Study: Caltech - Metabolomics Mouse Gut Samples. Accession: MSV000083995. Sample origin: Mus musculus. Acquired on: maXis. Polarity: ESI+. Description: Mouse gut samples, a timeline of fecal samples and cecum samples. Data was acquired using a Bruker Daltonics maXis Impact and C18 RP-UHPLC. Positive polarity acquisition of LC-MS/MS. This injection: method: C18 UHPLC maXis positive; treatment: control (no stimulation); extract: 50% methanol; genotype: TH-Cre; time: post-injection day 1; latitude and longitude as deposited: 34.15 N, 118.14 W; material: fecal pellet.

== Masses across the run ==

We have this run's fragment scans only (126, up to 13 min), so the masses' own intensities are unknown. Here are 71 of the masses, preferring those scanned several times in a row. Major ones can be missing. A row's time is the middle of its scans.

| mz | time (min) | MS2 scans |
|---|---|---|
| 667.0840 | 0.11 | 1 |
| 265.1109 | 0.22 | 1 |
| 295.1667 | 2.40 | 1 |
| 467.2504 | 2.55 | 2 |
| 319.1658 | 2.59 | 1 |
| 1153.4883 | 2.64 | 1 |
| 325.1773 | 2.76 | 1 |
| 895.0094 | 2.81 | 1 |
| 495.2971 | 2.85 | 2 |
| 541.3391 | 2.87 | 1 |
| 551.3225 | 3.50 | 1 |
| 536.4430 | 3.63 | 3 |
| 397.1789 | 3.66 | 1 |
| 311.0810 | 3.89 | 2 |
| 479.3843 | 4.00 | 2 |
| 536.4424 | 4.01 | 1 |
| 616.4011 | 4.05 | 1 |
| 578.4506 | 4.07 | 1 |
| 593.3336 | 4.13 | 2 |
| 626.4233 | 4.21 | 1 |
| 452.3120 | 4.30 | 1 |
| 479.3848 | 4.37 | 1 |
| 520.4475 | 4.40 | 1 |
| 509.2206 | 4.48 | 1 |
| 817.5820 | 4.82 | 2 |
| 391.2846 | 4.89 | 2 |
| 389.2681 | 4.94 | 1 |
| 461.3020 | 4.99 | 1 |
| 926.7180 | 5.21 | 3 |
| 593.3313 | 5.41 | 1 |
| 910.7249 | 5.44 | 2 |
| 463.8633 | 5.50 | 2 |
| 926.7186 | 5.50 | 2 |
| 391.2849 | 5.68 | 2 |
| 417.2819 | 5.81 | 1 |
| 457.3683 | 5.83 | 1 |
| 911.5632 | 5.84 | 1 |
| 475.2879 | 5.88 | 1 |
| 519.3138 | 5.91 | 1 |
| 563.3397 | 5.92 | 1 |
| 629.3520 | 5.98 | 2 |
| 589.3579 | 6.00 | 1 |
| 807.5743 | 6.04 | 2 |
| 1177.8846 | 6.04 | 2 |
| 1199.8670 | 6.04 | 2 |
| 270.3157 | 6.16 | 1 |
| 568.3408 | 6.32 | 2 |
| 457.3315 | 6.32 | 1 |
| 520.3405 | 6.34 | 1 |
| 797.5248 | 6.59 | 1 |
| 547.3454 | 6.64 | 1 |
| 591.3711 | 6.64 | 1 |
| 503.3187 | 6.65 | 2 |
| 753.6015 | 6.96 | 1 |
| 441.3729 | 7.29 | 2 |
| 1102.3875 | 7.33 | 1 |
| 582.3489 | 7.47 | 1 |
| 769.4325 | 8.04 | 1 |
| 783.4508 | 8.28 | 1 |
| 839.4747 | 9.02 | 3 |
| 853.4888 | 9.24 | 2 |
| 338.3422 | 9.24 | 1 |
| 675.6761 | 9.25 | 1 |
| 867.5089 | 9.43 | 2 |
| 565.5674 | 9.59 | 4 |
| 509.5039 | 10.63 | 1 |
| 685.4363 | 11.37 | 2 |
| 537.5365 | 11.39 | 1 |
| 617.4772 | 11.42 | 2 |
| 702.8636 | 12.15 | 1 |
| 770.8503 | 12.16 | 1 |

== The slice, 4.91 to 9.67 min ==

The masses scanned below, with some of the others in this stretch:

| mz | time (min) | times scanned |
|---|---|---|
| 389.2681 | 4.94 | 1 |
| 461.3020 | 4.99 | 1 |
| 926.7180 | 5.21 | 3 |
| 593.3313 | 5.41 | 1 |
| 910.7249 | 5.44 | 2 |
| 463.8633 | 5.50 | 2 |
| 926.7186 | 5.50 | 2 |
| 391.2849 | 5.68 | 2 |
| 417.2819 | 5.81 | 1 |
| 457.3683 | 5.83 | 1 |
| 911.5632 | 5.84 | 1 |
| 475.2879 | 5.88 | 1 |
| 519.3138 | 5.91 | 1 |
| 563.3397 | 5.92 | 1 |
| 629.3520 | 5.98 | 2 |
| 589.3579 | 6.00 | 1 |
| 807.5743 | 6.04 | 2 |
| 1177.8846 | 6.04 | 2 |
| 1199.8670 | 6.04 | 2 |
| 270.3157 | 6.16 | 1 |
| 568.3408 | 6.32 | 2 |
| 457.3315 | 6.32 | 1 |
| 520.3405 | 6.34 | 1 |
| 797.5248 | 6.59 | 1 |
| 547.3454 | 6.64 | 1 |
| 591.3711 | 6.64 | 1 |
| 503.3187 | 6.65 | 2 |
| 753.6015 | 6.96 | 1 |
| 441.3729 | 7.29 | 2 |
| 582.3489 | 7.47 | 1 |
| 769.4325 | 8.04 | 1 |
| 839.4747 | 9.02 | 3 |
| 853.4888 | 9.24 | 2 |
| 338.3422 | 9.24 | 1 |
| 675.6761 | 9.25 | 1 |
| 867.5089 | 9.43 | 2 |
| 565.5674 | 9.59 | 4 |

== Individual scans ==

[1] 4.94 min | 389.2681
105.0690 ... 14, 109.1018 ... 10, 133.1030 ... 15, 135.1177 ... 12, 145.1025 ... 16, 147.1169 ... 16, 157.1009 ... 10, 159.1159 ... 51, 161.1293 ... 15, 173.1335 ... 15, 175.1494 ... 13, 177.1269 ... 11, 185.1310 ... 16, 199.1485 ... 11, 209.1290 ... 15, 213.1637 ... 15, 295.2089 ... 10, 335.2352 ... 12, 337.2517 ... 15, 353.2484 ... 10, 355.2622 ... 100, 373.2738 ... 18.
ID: Losses from the precursor: 3 H2O to 335.2352. Assigned ions: 213.1637 C16H21+, 185.1310 C14H17+, 173.1335 C13H17+, 159.1159 C12H15+, 147.1169 C11H15+, 105.0690 C8H9+. Ion formula C24H37O4+; adduct and structure open.

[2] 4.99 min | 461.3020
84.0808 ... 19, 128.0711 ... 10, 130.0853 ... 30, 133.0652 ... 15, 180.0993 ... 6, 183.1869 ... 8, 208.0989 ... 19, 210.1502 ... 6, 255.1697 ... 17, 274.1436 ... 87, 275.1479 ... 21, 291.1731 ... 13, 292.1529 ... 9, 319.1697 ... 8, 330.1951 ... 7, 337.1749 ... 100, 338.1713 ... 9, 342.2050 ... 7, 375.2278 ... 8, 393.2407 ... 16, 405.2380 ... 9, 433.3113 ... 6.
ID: Losses from the precursor: C5H8 to 393.2407. Ion C26H41N2O5+, likely [M+H]+ of C26H40N2O5; structure open.

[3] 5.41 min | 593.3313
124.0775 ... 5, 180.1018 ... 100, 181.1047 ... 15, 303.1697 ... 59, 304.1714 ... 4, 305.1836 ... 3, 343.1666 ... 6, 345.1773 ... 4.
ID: Tentatively Urobilinogen, CCC1=C(C)C(Cc2[nH]c(Cc3[nH]c(CC4NC(=O)C(C)=C4CC)c(C)c3CCC(=O)O)c(CCC(=O)O)c2C)NC1=O (C33H44N4O6, [M+H]+). Class: Tetrapyrroles and derivatives.
Chance of each structure for C33H44N4O6 [M+H]+: Urobilinogen, CCC1=C(C)C(Cc2[nH]c(Cc3[nH]c(CC4NC(=O)C(C)=C4CC)c(C)c3CCC(=O)O)c(CCC(=O)O)c2C)NC1=O 0.65; CCC1=C(C)C(Cc2[nH]c(Cc3[nH]c(CC4NC(=O)C(CC)=C4C)c(C)c3CCC(=O)O)c(CCC(=O)O)c2C)NC1=O 0.06; other 0.29

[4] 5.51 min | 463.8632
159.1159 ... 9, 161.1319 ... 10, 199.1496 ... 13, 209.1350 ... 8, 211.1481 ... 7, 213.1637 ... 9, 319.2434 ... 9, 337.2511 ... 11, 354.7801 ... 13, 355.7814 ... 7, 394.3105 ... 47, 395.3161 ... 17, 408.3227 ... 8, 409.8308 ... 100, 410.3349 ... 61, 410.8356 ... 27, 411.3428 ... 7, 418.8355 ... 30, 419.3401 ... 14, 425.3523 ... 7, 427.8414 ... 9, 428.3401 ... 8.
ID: Losses from the precursor: 3 H2O to 409.8308. Low-mass fragments fit 161.1319 C12H17+. No confident formula. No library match.

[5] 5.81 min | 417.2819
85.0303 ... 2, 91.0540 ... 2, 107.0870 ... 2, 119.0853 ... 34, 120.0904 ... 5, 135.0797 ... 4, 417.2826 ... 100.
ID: Low-mass fragments fit 119.0853 C9H11+, 91.0540 C7H7+. No confident formula. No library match.

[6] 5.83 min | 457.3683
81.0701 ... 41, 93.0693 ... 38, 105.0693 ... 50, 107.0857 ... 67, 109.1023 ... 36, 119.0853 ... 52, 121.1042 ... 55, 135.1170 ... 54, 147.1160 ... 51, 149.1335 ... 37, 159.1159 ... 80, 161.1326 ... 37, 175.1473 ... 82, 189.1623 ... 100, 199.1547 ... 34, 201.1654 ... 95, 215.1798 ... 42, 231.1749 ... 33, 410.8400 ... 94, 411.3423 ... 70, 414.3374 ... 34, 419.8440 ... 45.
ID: Assigned product ions: 189.1623 C14H21+, 175.1473 C13H19+, 159.1159 C12H15+, 135.1170 C10H15+, 119.0853 C9H11+, 107.0857 C8H11+. Ion C30H49O3+, likely [M+H]+ of C30H48O3; structure open. Class: Prenol lipids.
Chance of each structure for C30H48O3 [M+H]+: Ursolic acid, CC1CCC2(C(=O)O)CCC3(C)C(=CCC4C5(C)CCC(O)C(C)(C)C5CCC43C)C2C1C 0.20; Bacosine, C=C(C)C1CCC2(C)CCC3(C(=O)O)C(CCC4C5(C)CCC(O)C(C)(C)C5CCC43C)C12 0.07; C=C(CO)C1CCC2(CO)CCC3(C)C(CCC4C5(C)CCC(=O)C(C)(C)C5CCC43C)C12 0.05; CC12COC(C1)C1(C)CCC3(C)C(=CCC4C5(C)CCC(O)C(C)(CO)C5CCC43C)C1C2 0.04; C=C(C)C1CCC2(C=O)CCC3(C)C(CCC4C5(C)CCC(O)C(C)(CO)C5CCC43C)C12 0.03; other 0.61

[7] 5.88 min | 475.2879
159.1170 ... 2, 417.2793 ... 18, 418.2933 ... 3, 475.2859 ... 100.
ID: Ion C22H44NaO9+, likely [M+Na]+ of C22H44O9; structure open. A better scan would help confirm this.
Chance of each structure for C22H44O9 [M+Na]+: CCCCCCCCOCCOCCOCCOCCOCCOCCOCC(=O)O 0.33; other 0.67

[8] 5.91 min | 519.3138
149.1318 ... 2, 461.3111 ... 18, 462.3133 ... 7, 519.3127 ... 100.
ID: Tentatively CCCCCCCCOCCOCCOCCOCCOCCOCCOCCOCC(=O)O (C24H48O10, [M+Na]+). A better scan would help confirm this.
Chance of each structure for C24H48O10 [M+Na]+: CCCCCCCCOCCOCCOCCOCCOCCOCCOCCOCC(=O)O 0.54; other 0.46

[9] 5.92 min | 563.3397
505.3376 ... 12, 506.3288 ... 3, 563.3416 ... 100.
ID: Tentatively CCCCCCCCOCCOCCOCCOCCOCCOCCOCCOCCOCC(=O)O (C26H52O11, [M+Na]+). Class: Carboxylic acids and derivatives.
Chance of each structure for C26H52O11 [M+Na]+: CCCCCCCCOCCOCCOCCOCCOCCOCCOCCOCCOCC(=O)O 0.65; other 0.35

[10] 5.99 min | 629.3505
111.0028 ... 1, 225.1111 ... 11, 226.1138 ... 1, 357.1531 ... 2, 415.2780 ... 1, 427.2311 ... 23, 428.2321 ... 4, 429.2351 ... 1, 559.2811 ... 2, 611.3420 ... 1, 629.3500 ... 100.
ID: Tentative composition C30H54NaO12+.

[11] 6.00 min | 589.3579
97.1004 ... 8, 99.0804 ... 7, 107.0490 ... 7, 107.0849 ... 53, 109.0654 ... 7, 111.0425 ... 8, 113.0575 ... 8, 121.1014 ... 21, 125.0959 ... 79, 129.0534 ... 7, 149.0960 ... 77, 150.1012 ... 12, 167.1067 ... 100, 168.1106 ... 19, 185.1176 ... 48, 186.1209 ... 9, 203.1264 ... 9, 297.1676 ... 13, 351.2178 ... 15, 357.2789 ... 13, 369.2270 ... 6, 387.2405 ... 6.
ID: Low-mass fragments fit 121.1014 C9H13+, 109.0654 C7H9O+, 107.0849 C8H11+, 97.1004 C7H13+. No confident formula. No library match.

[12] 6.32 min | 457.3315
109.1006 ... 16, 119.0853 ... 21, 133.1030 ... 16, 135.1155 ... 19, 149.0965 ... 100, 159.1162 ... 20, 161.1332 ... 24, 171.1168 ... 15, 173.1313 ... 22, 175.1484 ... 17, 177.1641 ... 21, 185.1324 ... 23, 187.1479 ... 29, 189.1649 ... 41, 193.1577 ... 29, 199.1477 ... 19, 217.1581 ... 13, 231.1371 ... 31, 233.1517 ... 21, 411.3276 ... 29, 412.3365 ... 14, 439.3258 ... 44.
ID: Losses from the precursor: CH2O2 to 411.3276. Fragment formulas: 411.3276 C28H43O2+, 231.1371 C15H19O2+, 193.1577 C13H21O+, 189.1649 C14H21+, 187.1479 C14H19+, 149.0965 C10H13O+. Ion C29H45O4+, likely [M+H]+ of C29H44O4; structure open.
Chance of each structure for C29H44O4 [M+H]+: 30-Norhederagenin, C=C1CCC2(C(=O)O)CCC3(C)C(=CCC4C5(C)CCC(O)C(C)(CO)C5CCC43C)C2C1 0.08; CC(C)=CCCC1=C2C(CC3(C)C2CC(O)C2C4(C)CCC(O)C(C)C4CCC23C)OC1=O 0.05; other 0.87

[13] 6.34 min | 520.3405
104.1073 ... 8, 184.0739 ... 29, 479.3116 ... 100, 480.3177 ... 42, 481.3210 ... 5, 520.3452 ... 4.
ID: Ion formula C26H51NO7P+; adduct and structure open. Class: Glycerophospholipids.

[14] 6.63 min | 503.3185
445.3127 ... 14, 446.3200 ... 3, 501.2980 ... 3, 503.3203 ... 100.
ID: Tentative composition C24H48NaO9+.
Chance of each structure for C24H48O9 [M+Na]+: CCCCCCCCCCOCCOCCOCCOCCOCCOCCOCC(=O)O 0.43; other 0.57

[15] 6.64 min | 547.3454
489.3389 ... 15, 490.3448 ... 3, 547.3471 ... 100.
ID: Ion C26H52NaO10+, likely [M+Na]+ of C26H52O10; structure open.
Chance of each structure for C26H52O10 [M+Na]+: CCCCCCCCCCOCCOCCOCCOCCOCCOCCOCCOCC(=O)O 0.46; other 0.54

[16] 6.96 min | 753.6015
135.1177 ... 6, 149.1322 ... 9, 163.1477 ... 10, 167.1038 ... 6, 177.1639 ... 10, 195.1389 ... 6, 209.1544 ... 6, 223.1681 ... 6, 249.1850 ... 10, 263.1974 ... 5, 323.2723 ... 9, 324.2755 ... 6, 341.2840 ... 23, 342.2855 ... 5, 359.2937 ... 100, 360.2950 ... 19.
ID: Ion formula C48H81O6+; adduct and structure open. Class: Steroids and steroid derivatives.

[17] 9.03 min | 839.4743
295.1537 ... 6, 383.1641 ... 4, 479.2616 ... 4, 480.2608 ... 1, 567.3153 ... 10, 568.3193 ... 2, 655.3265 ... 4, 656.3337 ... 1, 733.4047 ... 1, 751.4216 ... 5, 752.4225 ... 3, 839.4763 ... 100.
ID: Tentative composition C42H72NaO15+.

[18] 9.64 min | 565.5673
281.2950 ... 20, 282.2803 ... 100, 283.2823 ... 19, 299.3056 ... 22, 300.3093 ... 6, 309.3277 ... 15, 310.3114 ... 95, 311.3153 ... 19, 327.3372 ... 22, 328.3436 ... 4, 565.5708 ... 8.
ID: Fragments: 327.3372 C20H43N2O+, 310.3114 C20H40NO+, 282.2803 C18H36NO+. [M+H]+ of C36H72N2O2; probably N-[2-(hexadecanoylamino)ethyl]octadecanamide, CCCCCCCCCCCCCCCCCC(=O)NCCNC(=O)CCCCCCCCCCCCCCC or a near isomer. Class: Fatty Acyls.

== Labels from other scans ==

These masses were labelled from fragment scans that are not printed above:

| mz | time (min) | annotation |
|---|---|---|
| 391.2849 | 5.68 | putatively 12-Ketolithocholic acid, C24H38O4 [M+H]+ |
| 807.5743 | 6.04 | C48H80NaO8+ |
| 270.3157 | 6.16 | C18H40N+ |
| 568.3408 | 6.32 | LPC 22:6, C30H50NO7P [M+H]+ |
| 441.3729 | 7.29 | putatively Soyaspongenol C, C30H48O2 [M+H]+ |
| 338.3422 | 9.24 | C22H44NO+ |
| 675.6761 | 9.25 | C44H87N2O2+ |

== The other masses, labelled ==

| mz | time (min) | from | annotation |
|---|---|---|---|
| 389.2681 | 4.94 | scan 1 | probably C24H37O4+ |
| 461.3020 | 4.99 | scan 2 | probably C26H40N2O5 [M+H]+ |
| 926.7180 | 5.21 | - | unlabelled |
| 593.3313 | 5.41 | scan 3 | tentatively Urobilinogen, C33H44N4O6 [M+H]+ |
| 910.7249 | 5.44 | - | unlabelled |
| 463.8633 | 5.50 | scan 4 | unlabelled |
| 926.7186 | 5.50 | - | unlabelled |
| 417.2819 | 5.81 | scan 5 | unlabelled |
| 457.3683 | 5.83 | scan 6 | probably C30H48O3 [M+H]+ |
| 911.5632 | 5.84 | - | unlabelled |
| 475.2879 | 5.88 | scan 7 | probably C22H44O9 [M+Na]+ |
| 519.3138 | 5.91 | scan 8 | tentatively CCCCCCCCOCCOCCOCCOCCOCCOCCOCCOCC(=O)O, C24H48O10 [M+Na]+, usually a lab contaminant |
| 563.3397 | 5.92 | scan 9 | tentatively CCCCCCCCOCCOCCOCCOCCOCCOCCOCCOCCOCC(=O)O, C26H52O11 [M+Na]+, usually a lab contaminant |
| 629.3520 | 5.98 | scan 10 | tentatively C30H54NaO12+ |
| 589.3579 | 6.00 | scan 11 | unlabelled |
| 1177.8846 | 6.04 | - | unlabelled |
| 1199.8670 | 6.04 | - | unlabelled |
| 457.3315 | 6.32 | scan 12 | probably C29H44O4 [M+H]+ |
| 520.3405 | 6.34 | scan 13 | C26H51NO7P+ |
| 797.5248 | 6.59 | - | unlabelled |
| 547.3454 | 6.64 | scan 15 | probably C26H52O10 [M+Na]+ |
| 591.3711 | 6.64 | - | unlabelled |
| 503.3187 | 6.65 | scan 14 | tentatively C24H48NaO9+ |
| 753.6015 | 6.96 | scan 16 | C48H81O6+ |
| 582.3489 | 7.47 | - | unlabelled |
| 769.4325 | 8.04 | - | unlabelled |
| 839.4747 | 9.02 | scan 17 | tentatively C42H72NaO15+ |
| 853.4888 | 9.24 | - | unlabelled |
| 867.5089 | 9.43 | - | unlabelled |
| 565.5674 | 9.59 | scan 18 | likely N-[2-(hexadecanoylamino)ethyl]octadecanamide or an isomer, C36H72N2O2 [M+H]+, usually a lab contaminant |